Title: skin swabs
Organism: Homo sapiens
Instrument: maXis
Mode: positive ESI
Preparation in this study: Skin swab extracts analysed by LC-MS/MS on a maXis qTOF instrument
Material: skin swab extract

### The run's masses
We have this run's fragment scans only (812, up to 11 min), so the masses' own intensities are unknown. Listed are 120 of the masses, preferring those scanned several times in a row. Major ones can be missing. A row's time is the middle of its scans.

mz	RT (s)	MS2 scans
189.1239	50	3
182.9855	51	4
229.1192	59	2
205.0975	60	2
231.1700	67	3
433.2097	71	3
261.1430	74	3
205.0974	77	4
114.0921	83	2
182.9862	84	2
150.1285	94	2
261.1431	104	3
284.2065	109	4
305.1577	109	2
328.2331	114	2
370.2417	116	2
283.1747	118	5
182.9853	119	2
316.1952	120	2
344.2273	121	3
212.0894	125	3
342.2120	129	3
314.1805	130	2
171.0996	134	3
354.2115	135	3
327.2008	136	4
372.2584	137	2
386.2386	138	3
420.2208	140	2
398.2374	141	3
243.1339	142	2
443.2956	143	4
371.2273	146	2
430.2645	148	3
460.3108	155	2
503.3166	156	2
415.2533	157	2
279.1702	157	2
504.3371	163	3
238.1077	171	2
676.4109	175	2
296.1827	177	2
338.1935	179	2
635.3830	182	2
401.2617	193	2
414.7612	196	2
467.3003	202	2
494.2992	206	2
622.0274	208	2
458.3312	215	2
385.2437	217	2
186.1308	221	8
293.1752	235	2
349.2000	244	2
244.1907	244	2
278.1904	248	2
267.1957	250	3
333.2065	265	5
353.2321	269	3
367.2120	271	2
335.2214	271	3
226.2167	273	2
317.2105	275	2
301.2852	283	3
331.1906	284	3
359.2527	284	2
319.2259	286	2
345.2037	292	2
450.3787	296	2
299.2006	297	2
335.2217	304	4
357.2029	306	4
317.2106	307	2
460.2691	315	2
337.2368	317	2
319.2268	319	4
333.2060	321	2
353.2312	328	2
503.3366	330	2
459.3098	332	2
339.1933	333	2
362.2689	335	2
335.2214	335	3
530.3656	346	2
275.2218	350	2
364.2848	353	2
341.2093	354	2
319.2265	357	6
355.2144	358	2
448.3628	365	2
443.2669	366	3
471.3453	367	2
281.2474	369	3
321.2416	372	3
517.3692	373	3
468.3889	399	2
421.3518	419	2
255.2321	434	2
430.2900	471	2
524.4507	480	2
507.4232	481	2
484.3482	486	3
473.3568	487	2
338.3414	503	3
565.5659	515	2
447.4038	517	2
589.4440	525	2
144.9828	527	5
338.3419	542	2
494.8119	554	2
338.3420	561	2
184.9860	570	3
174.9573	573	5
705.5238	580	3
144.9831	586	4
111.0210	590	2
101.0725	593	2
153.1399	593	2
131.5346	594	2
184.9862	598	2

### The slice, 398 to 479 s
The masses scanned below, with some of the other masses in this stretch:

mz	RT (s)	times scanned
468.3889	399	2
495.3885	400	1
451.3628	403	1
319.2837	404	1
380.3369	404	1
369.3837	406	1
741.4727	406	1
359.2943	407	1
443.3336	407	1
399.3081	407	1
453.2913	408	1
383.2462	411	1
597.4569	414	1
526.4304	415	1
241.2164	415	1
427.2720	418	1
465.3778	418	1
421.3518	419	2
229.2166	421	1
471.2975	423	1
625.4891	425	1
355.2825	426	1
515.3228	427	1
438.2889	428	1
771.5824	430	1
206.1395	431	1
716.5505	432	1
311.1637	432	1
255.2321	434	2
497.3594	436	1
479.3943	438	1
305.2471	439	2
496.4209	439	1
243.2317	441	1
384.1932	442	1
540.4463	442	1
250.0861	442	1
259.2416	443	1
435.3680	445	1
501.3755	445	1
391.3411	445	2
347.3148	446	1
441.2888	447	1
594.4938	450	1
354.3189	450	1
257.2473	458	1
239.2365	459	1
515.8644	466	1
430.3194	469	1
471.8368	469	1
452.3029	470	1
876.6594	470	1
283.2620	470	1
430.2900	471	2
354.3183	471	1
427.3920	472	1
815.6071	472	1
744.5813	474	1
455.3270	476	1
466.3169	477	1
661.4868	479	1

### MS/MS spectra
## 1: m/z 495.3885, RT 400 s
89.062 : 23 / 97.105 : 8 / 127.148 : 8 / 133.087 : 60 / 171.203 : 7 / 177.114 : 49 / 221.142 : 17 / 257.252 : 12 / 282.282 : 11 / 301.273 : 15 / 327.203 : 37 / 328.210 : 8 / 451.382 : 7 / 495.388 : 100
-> Ion formula probably C26H55O8+. A better scan would help confirm this.

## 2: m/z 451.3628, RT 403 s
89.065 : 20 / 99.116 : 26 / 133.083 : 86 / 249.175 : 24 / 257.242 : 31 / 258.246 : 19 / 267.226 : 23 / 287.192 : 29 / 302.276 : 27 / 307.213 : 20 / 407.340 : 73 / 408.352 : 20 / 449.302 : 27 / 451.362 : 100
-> Ion formula probably C24H51O7+. Much of the strong signal is not assigned to this ion.

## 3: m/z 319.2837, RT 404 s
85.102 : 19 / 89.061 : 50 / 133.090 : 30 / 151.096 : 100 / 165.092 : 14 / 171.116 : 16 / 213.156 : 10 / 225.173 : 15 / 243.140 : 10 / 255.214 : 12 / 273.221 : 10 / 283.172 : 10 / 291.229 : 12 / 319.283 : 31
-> [M+H]+ of C18H38O4; a weak lead is Triethylene Glycol Monododecyl Ether, CCCCCCCCCCCCOCCOCCOCCO or something close to it.
Peak assignments:
  m/z 85.102 C6H13+
  m/z 151.096 C6H15O4+
  m/z 319.283 C18H39O4+ (precursor)

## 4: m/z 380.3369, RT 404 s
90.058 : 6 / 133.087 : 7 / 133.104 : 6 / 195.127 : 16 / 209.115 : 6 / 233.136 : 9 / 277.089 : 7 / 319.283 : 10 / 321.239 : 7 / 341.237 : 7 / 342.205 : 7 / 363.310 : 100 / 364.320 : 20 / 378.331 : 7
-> Likely 3,6,9,12-Tetraoxatetracosan-1-ol, CCCCCCCCCCCCOCCOCCOCCOCCO or a close isomer (C20H42O5, [M+NH4]+).
Peak assignments:
  m/z 319.283 C18H39O4+ (C2H7NO lost)
  m/z 363.310 C20H43O5+ (NH3 lost)

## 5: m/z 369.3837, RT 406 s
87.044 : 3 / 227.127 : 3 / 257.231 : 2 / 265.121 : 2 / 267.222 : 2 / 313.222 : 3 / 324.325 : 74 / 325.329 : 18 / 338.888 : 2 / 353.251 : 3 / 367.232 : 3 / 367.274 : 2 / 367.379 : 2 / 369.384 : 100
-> Ion formula probably C23H49N2O+. A better scan would help confirm this.
Possible structures for C23H48N2O [M+H]+ (probability):
  Stearamidopropyl dimethylamine, CCCCCCCCCCCCCCCCCC(=O)NCCCN(C)C (24%)
  N-[3-(dimethylamino)propyl]-16-methylheptadecanamide, CC(C)CCCCCCCCCCCCCCC(=O)NCCCN(C)C (12%)
  none of these (64%)
Peak assignments:
  m/z 324.325 C21H42NO+ (C2H7N lost)
  m/z 369.384 C23H49N2O+ (precursor)

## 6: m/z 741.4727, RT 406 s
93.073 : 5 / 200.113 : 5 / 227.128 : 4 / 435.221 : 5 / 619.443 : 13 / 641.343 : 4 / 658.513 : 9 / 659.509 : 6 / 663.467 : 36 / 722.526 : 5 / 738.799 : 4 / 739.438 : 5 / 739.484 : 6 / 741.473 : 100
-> No confident formula. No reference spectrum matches.

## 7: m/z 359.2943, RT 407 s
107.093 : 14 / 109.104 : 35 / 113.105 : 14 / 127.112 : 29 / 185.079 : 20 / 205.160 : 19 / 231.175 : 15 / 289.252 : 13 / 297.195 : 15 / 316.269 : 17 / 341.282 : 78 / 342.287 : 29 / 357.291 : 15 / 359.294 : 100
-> Ion formula probably C24H39O2+.

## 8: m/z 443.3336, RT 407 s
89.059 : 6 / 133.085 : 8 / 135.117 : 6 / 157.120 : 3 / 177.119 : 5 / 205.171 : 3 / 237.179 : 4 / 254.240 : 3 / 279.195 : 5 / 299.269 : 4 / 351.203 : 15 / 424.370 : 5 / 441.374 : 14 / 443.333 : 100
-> Ion formula probably C23H48NaO6+. This ion alone may not settle the call.

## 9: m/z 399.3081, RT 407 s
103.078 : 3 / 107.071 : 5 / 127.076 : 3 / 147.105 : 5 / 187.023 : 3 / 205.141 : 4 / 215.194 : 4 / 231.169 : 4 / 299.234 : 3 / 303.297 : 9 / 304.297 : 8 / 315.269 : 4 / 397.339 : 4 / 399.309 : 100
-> Ion formula probably C21H44NaO5+. This ion alone may not settle the call.

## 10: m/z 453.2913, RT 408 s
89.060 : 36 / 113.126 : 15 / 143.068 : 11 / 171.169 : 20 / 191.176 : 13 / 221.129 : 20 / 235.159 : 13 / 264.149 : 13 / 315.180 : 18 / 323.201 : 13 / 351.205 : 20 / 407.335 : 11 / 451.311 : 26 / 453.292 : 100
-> Small ions: 89.060 C4H9O2+. Commonly read as 89.060 (polyethylene glycol unit), though other structures fit. No confident formula. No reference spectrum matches.

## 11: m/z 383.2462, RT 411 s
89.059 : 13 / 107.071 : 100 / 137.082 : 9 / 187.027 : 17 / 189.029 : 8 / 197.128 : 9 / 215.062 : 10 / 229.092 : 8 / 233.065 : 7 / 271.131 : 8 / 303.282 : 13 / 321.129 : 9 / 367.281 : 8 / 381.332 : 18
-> Likely 2-(2-tetradecoxyethoxy)ethyl hydrogen sulfate, CCCCCCCCCCCCCCOCCOCCOS(=O)(=O)O or a close isomer (C18H38O6S, [M+H]+). A better scan would help confirm this.
Peak assignments:
  m/z 89.059 C4H9O2+
  m/z 107.071 C4H11O3+
  m/z 137.082 C5H13O4+
  m/z 187.027 C4H11O6S+

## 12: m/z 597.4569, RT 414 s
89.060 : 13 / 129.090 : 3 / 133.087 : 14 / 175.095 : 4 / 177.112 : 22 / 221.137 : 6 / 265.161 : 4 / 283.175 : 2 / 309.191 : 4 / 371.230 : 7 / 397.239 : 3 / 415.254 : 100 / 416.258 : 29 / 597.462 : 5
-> Ion C31H65O10+, likely [M+H]+ of C31H64O10; structure open.
Possible structures for C31H64O10 [M+H]+ (probability):
  CCCCCCCC(CCCCC)OCCOCCOCCOCCOCCOCCOCCOCCOCCO (7%)
  CCCCCCCCCCCC(C)OCCOCCOCCOCCOCCOCCOCCOCCOCCO (in silico) (6%)
  CCCCCCCCCCCCCOCCOCCOCCOCCOCCOCCOCCOCCOCCO (5%)
  none of these (82%)
Peak assignments:
  m/z 89.060 C4H9O2+
  m/z 133.087 C6H13O3+
  m/z 177.112 C8H17O4+
  m/z 221.137 C10H21O5+
  m/z 371.230 C16H35O9+
  m/z 415.254 C18H39O10+
  m/z 597.462 C31H65O10+ (precursor)

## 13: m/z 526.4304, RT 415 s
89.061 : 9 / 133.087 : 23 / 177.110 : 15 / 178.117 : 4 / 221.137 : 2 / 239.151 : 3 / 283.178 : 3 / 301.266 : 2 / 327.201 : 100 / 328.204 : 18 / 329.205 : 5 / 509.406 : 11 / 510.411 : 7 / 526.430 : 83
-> Ion C27H60NO8+, likely [M+NH4]+ of C27H56O8; structure open. Class: Organooxygen compounds.
Peak assignments:
  m/z 327.201 C14H31O8+
  m/z 509.406 C27H57O8+ (NH3 lost)
  m/z 526.430 C27H60NO8+ (precursor)

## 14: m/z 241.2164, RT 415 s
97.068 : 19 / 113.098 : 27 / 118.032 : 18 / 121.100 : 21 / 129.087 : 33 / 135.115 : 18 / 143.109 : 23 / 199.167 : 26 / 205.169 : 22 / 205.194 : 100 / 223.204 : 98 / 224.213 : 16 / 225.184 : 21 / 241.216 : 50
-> Ion C15H29O2+, likely [M+H]+ of C15H28O2; structure open.
Possible structures for C15H28O2 [M+H]+ (probability):
  Cyclopentadecanolide, O=C1CCCCCCCCCCCCCCO1 (13%)
  13,14-dimethyl-oxacyclotetradecan-2-one, CC1CCCCCCCCCCC(=O)OC1C (3%)
  none of these (84%)
Peak assignments:
  m/z 121.100 C9H13+
  m/z 199.167 C12H23O2+ (C3H6 lost)
  m/z 205.194 C15H25+ (2 H2O lost)
  m/z 223.204 C15H27O+ (H2O lost)
  m/z 225.184 C14H25O2+ (CH4 lost)
  m/z 241.216 C15H29O2+ (precursor)

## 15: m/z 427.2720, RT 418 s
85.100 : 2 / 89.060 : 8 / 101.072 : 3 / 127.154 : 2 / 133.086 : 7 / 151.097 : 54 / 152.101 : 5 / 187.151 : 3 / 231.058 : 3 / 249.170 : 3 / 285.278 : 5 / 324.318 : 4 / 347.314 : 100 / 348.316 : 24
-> [M+H]+ of C20H42O7S; a weak lead is 2-[2-(2-tetradecoxyethoxy)ethoxy]ethyl hydrogen sulfate, CCCCCCCCCCCCCCOCCOCCOCCOS(=O)(=O)O or something close to it.
Peak assignments:
  m/z 89.060 C4H9O2+
  m/z 133.086 C6H13O3+
  m/z 151.097 C6H15O4+
  m/z 285.278 C18H37O2+
  m/z 347.314 C20H43O4+ (SO3 lost)

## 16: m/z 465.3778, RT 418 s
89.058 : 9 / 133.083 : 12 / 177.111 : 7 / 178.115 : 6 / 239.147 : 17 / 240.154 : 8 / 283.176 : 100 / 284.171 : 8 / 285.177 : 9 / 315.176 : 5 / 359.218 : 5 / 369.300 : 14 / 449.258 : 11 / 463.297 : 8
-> Ion formula probably C25H53O7+.
Possible structures for C25H52O7 [M+H]+ (probability):
  CCCCCCCCCCCCCOCCOCCOCCOCCOCCOCCO (13%)
  CCCCCCCCC(CCCC)OCCOCCOCCOCCOCCOCCO (10%)
  CCCCCCCC(CCCCC)OCCOCCOCCOCCOCCOCCO (9%)
  CCCCCCC(CCCCC)COCCOCCOCCOCCOCCOCCO (4%)
  CC(C)CCCCCCCCCCOCCOCCOCCOCCOCCOCCO (3%)
  none of these (61%)
Peak assignments:
  m/z 239.147 C10H23O6+
  m/z 283.176 C12H27O7+
  m/z 369.300 C22H41O4+

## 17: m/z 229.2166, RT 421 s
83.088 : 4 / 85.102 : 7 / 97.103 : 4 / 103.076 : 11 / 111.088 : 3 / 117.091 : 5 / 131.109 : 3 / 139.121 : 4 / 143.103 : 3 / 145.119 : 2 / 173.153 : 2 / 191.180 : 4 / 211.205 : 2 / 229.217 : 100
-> The ion is C14H29O2+.

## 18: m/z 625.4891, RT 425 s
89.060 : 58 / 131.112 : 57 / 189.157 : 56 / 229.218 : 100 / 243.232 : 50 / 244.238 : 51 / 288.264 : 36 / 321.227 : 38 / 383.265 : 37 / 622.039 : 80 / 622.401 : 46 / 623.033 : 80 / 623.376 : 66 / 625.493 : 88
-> Small ions: 89.060 C4H9O2+. Commonly read as 89.060 (polyethylene glycol unit), though other structures fit. No confident formula. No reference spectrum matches.

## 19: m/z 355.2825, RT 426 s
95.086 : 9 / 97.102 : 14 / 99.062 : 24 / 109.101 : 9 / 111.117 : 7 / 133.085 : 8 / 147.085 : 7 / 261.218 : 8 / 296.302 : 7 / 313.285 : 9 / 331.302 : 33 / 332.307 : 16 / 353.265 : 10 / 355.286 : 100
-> Ion formula probably C21H39O4+. A better scan would help confirm this.

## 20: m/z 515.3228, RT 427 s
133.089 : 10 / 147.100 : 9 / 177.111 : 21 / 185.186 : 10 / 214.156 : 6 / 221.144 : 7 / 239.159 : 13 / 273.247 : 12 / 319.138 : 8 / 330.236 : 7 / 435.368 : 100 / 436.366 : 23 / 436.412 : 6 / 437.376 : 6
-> [M+H]+ of C24H50O9S; a weak lead is CCCCCCCCCCCCCCOCCOCCOCCOCCOCCOS(=O)(=O)O or something close to it. A better scan would help confirm this.
Peak assignments:
  m/z 147.100 C7H15O3+
  m/z 177.111 C8H17O4+
  m/z 435.368 C24H51O6+ (SO3 lost)

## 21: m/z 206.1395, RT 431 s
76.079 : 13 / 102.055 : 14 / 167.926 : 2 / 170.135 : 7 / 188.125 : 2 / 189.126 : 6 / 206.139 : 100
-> The ion is C9H20NO4+. A better scan would help confirm this.

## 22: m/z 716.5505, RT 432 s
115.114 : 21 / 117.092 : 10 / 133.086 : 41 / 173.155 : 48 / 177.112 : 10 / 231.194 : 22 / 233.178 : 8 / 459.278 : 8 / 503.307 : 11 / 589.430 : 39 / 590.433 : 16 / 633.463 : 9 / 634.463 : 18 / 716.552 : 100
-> Ion formula probably C36H78NO12+. A better scan would help confirm this.
Possible structures for C36H74O12 [M+NH4]+ (probability):
  CCCCCCCCCCCCCCOCCOCCOCCOCCOCCOCCOCCOCCOCCOCCOCCO (13%)
  none of these (87%)
Peak assignments:
  m/z 117.092 C6H13O2+
  m/z 133.086 C6H13O3+
  m/z 173.155 C10H21O2+
  m/z 177.112 C8H17O4+
  m/z 231.194 C13H27O3+
  m/z 459.278 C20H43O11+
  m/z 503.307 C22H47O12+
  m/z 716.552 C36H78NO12+ (precursor)

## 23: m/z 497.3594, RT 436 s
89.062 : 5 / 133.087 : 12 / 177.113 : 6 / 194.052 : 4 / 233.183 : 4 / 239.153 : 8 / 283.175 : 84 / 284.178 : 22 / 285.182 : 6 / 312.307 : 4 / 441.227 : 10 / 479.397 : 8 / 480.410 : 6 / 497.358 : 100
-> The ion is C30H50NaO4+. This ion alone may not settle the call.

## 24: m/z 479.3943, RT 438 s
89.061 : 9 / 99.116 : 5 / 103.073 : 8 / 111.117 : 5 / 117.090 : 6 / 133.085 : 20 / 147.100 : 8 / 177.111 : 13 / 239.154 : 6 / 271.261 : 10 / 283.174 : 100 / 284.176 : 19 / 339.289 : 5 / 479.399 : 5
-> Ion C26H55O7+, likely [M+H]+ of C26H54O7; structure open.
Possible structures for C26H54O7 [M+H]+ (probability):
  3,6,9,12,15,18-Hexaoxadotriacontan-1-ol, CCCCCCCCCCCCCCOCCOCCOCCOCCOCCOCCO (38%)
  CCCCCCCCCCCCOCC(C)OCC(C)OCCOCCOCCOCCO (6%)
  CCCCCCCCCCOCCOCCOCCOCCOCCOCCCCCCO (5%)
  CCCCCCCCCCCCCCOCOCCCOCCOCCOCCOCCO (4%)
  none of these (47%)
Peak assignments:
  m/z 99.116 C7H15+
  m/z 111.117 C8H15+
  m/z 117.090 C6H13O2+
  m/z 147.100 C7H15O3+
  m/z 271.261 C17H35O2+
  m/z 283.174 C12H27O7+
  m/z 479.399 C26H55O7+ (precursor)

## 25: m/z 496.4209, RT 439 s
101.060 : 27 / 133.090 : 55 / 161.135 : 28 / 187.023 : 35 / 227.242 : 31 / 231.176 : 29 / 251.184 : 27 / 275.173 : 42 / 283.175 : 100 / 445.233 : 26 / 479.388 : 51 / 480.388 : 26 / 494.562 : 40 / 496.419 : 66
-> Appears at about the same time as scan 24, and together they fit one molecule, C26H54O7, as [M+H]+ there and [M+NH4]+ here. The ion is then C26H58NO7+.

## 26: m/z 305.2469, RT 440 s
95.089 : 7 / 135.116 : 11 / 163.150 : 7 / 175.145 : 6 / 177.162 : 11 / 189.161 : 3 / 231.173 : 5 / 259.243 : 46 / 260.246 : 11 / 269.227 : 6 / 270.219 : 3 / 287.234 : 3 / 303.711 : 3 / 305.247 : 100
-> Ion C20H33O2+, likely [M+H]+ of C20H32O2; structure open.
Possible structures for C20H32O2 [M+H]+ (probability):
  8-Abietenic acid, CC(C)C1CCC2=C(CCC3C(C)(C(=O)O)CCCC23C)C1 (23%)
  Dihydroisopimaric acid, CCC1(C)CCC2C(=CCC3C(C)(C(=O)O)CCCC23C)C1 (7%)
  none of these (70%)
Peak assignments:
  m/z 135.116 C10H15+
  m/z 177.162 C13H21+
  m/z 231.173 C16H23O+ (C4H10O lost)
  m/z 259.243 C19H31+ (CH2O2 lost)
  m/z 269.227 C20H29+ (2 H2O lost)
  m/z 287.234 C20H31O+ (H2O lost)
  m/z 305.247 C20H33O2+ (precursor)

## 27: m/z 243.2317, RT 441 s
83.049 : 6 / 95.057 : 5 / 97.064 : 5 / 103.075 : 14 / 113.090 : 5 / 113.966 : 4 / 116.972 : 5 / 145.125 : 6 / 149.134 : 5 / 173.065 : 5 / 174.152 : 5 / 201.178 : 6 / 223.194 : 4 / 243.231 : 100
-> Ion C15H31O2+, likely [M+H]+ of C15H30O2; structure open.

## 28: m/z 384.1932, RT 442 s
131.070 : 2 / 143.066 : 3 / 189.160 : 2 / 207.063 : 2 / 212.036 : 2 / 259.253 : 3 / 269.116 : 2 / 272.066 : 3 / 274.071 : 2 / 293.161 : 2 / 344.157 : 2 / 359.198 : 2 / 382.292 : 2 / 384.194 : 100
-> Ion formula probably C24H27NNaO2+. This ion alone may not settle the call.

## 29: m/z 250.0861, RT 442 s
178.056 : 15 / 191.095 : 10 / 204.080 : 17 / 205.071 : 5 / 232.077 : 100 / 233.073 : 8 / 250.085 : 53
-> [M+H]+ of C16H11NO2; best candidate, uncertain: 2-Cyano-3,3-diphenylacrylic acid, N#CC(C(=O)O)=C(c1ccccc1)c1ccccc1.
Possible structures for C16H11NO2 [M+H]+ (probability):
  2-Cyano-3,3-diphenylacrylic acid, N#CC(C(=O)O)=C(c1ccccc1)c1ccccc1 (64%)
  none of these (36%)
Peak assignments:
  m/z 204.080 C15H10N+ (CH2O2 lost)
  m/z 232.077 C16H10NO+ (H2O lost)
  m/z 250.085 C16H12NO2+ (precursor)

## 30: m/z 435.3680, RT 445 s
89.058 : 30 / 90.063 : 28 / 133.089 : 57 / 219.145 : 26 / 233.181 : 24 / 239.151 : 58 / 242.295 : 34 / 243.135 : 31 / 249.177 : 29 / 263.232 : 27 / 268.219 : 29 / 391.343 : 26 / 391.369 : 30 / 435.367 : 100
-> Ion formula probably C24H51O6+. A better scan would help confirm this. Much of the strong signal is not assigned to this ion.

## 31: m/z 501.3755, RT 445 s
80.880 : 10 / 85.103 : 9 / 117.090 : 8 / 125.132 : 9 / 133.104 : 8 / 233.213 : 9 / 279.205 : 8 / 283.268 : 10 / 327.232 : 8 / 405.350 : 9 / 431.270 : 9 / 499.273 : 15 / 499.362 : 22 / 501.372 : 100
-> Ion formula probably C26H54NaO7+. This ion alone may not settle the call.

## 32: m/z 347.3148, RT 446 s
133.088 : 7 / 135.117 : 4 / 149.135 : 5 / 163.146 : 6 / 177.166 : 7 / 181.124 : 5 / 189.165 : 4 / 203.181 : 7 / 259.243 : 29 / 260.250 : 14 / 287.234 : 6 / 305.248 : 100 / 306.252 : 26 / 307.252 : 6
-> The ion is C20H43O4+. Much of the strong signal is not assigned to this ion.

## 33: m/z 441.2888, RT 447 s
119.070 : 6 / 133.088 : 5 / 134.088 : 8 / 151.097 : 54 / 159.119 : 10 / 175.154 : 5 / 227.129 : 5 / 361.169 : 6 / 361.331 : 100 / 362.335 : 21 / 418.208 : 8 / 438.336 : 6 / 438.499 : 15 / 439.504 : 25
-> [M+H]+ of C21H44O7S; a weak lead is 2-[2-(2-pentadecoxyethoxy)ethoxy]ethyl hydrogen sulfate, CCCCCCCCCCCCCCCOCCOCCOCCOS(=O)(=O)O or something close to it. A better scan would help confirm this.
Peak assignments:
  m/z 119.070 C5H11O3+
  m/z 151.097 C6H15O4+
  m/z 159.119 C9H19S+
  m/z 227.129 C12H19O4+
  m/z 361.331 C21H45O4+ (SO3 lost)

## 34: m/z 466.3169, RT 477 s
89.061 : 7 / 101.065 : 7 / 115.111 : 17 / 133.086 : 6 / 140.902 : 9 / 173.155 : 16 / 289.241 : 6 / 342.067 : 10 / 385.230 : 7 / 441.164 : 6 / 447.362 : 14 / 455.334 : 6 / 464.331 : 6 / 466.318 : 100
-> Small ions: 89.061 C4H9O2+. Commonly read as 89.061 (polyethylene glycol unit), though other structures fit. No confident formula. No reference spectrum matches.

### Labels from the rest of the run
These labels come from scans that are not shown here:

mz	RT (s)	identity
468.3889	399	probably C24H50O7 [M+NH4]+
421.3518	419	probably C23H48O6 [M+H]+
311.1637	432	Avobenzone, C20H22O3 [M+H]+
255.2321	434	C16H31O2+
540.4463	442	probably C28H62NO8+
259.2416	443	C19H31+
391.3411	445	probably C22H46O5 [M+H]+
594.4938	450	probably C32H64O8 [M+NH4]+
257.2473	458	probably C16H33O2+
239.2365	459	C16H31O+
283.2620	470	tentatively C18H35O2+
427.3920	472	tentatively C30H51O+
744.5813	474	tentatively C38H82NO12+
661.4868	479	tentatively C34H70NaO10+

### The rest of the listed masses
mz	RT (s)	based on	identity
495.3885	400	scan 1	tentatively C26H55O8+
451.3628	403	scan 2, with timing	probably [M+H]+ of the molecule that gives 468.3889 (C24H50O7)
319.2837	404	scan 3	tentatively Triethylene Glycol Monododecyl Ether or an isomer, C18H38O4 [M+H]+, usually a lab contaminant
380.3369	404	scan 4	likely 3,6,9,12-Tetraoxatetracosan-1-ol or an isomer, C20H42O5 [M+NH4]+, usually a lab contaminant
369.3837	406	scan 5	tentatively C23H49N2O+
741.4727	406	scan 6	no label
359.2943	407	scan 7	tentatively C24H39O2+
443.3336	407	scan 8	tentatively C23H48NaO6+
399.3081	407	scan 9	tentatively C21H44NaO5+
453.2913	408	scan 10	no label
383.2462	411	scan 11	likely 2-(2-tetradecoxyethoxy)ethyl hydrogen sulfate or an isomer, C18H38O6S [M+H]+, usually a lab contaminant
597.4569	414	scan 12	probably C31H64O10 [M+H]+
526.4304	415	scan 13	probably C27H56O8 [M+NH4]+
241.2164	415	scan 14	probably C15H28O2 [M+H]+
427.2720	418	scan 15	tentatively 2-[2-(2-tetradecoxyethoxy)ethoxy]ethyl hydrogen sulfate or an isomer, C20H42O7S [M+H]+, usually a lab contaminant
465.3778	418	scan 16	tentatively C25H53O7+
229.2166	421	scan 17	probably C14H29O2+
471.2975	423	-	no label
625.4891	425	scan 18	no label
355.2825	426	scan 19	tentatively C21H39O4+
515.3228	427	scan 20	tentatively CCCCCCCCCCCCCCOCCOCCOCCOCCOCCOS(=O)(=O)O or an isomer, C24H50O9S [M+H]+, usually a lab contaminant
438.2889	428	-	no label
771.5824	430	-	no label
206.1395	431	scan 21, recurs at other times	probably C9H20NO4+ (perhaps background, or a peak's tail)
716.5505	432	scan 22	tentatively C36H78NO12+
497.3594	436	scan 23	probably C30H50NaO4+
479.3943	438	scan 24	probably C26H54O7 [M+H]+
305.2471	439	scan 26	probably C20H32O2 [M+H]+
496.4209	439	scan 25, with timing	probably [M+NH4]+ of the molecule that gives 479.3943 (C26H54O7)
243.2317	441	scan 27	probably C15H30O2 [M+H]+
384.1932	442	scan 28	tentatively C24H27NNaO2+
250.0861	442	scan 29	tentatively 2-Cyano-3,3-diphenylacrylic acid, C16H11NO2 [M+H]+
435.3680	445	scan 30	tentatively C24H51O6+ (the spectrum may be mixed)
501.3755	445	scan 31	tentatively C26H54NaO7+
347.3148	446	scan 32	probably C20H43O4+ (the spectrum may be mixed)
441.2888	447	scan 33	tentatively 2-[2-(2-pentadecoxyethoxy)ethoxy]ethyl hydrogen sulfate or an isomer, C21H44O7S [M+H]+, usually a lab contaminant
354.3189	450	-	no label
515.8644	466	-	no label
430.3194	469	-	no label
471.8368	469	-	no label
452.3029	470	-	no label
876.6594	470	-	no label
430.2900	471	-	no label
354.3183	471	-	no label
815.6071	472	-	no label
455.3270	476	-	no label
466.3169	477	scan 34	no label

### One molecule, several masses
- At 399 s, 2 masses probably come from one molecule, C24H50O7: 468.3889 [M+NH4]+ and 451.3628 [M+H]+.
- At 438 s, 2 masses probably come from one molecule, C26H54O7: 479.3943 [M+H]+ and 496.4209 [M+NH4]+.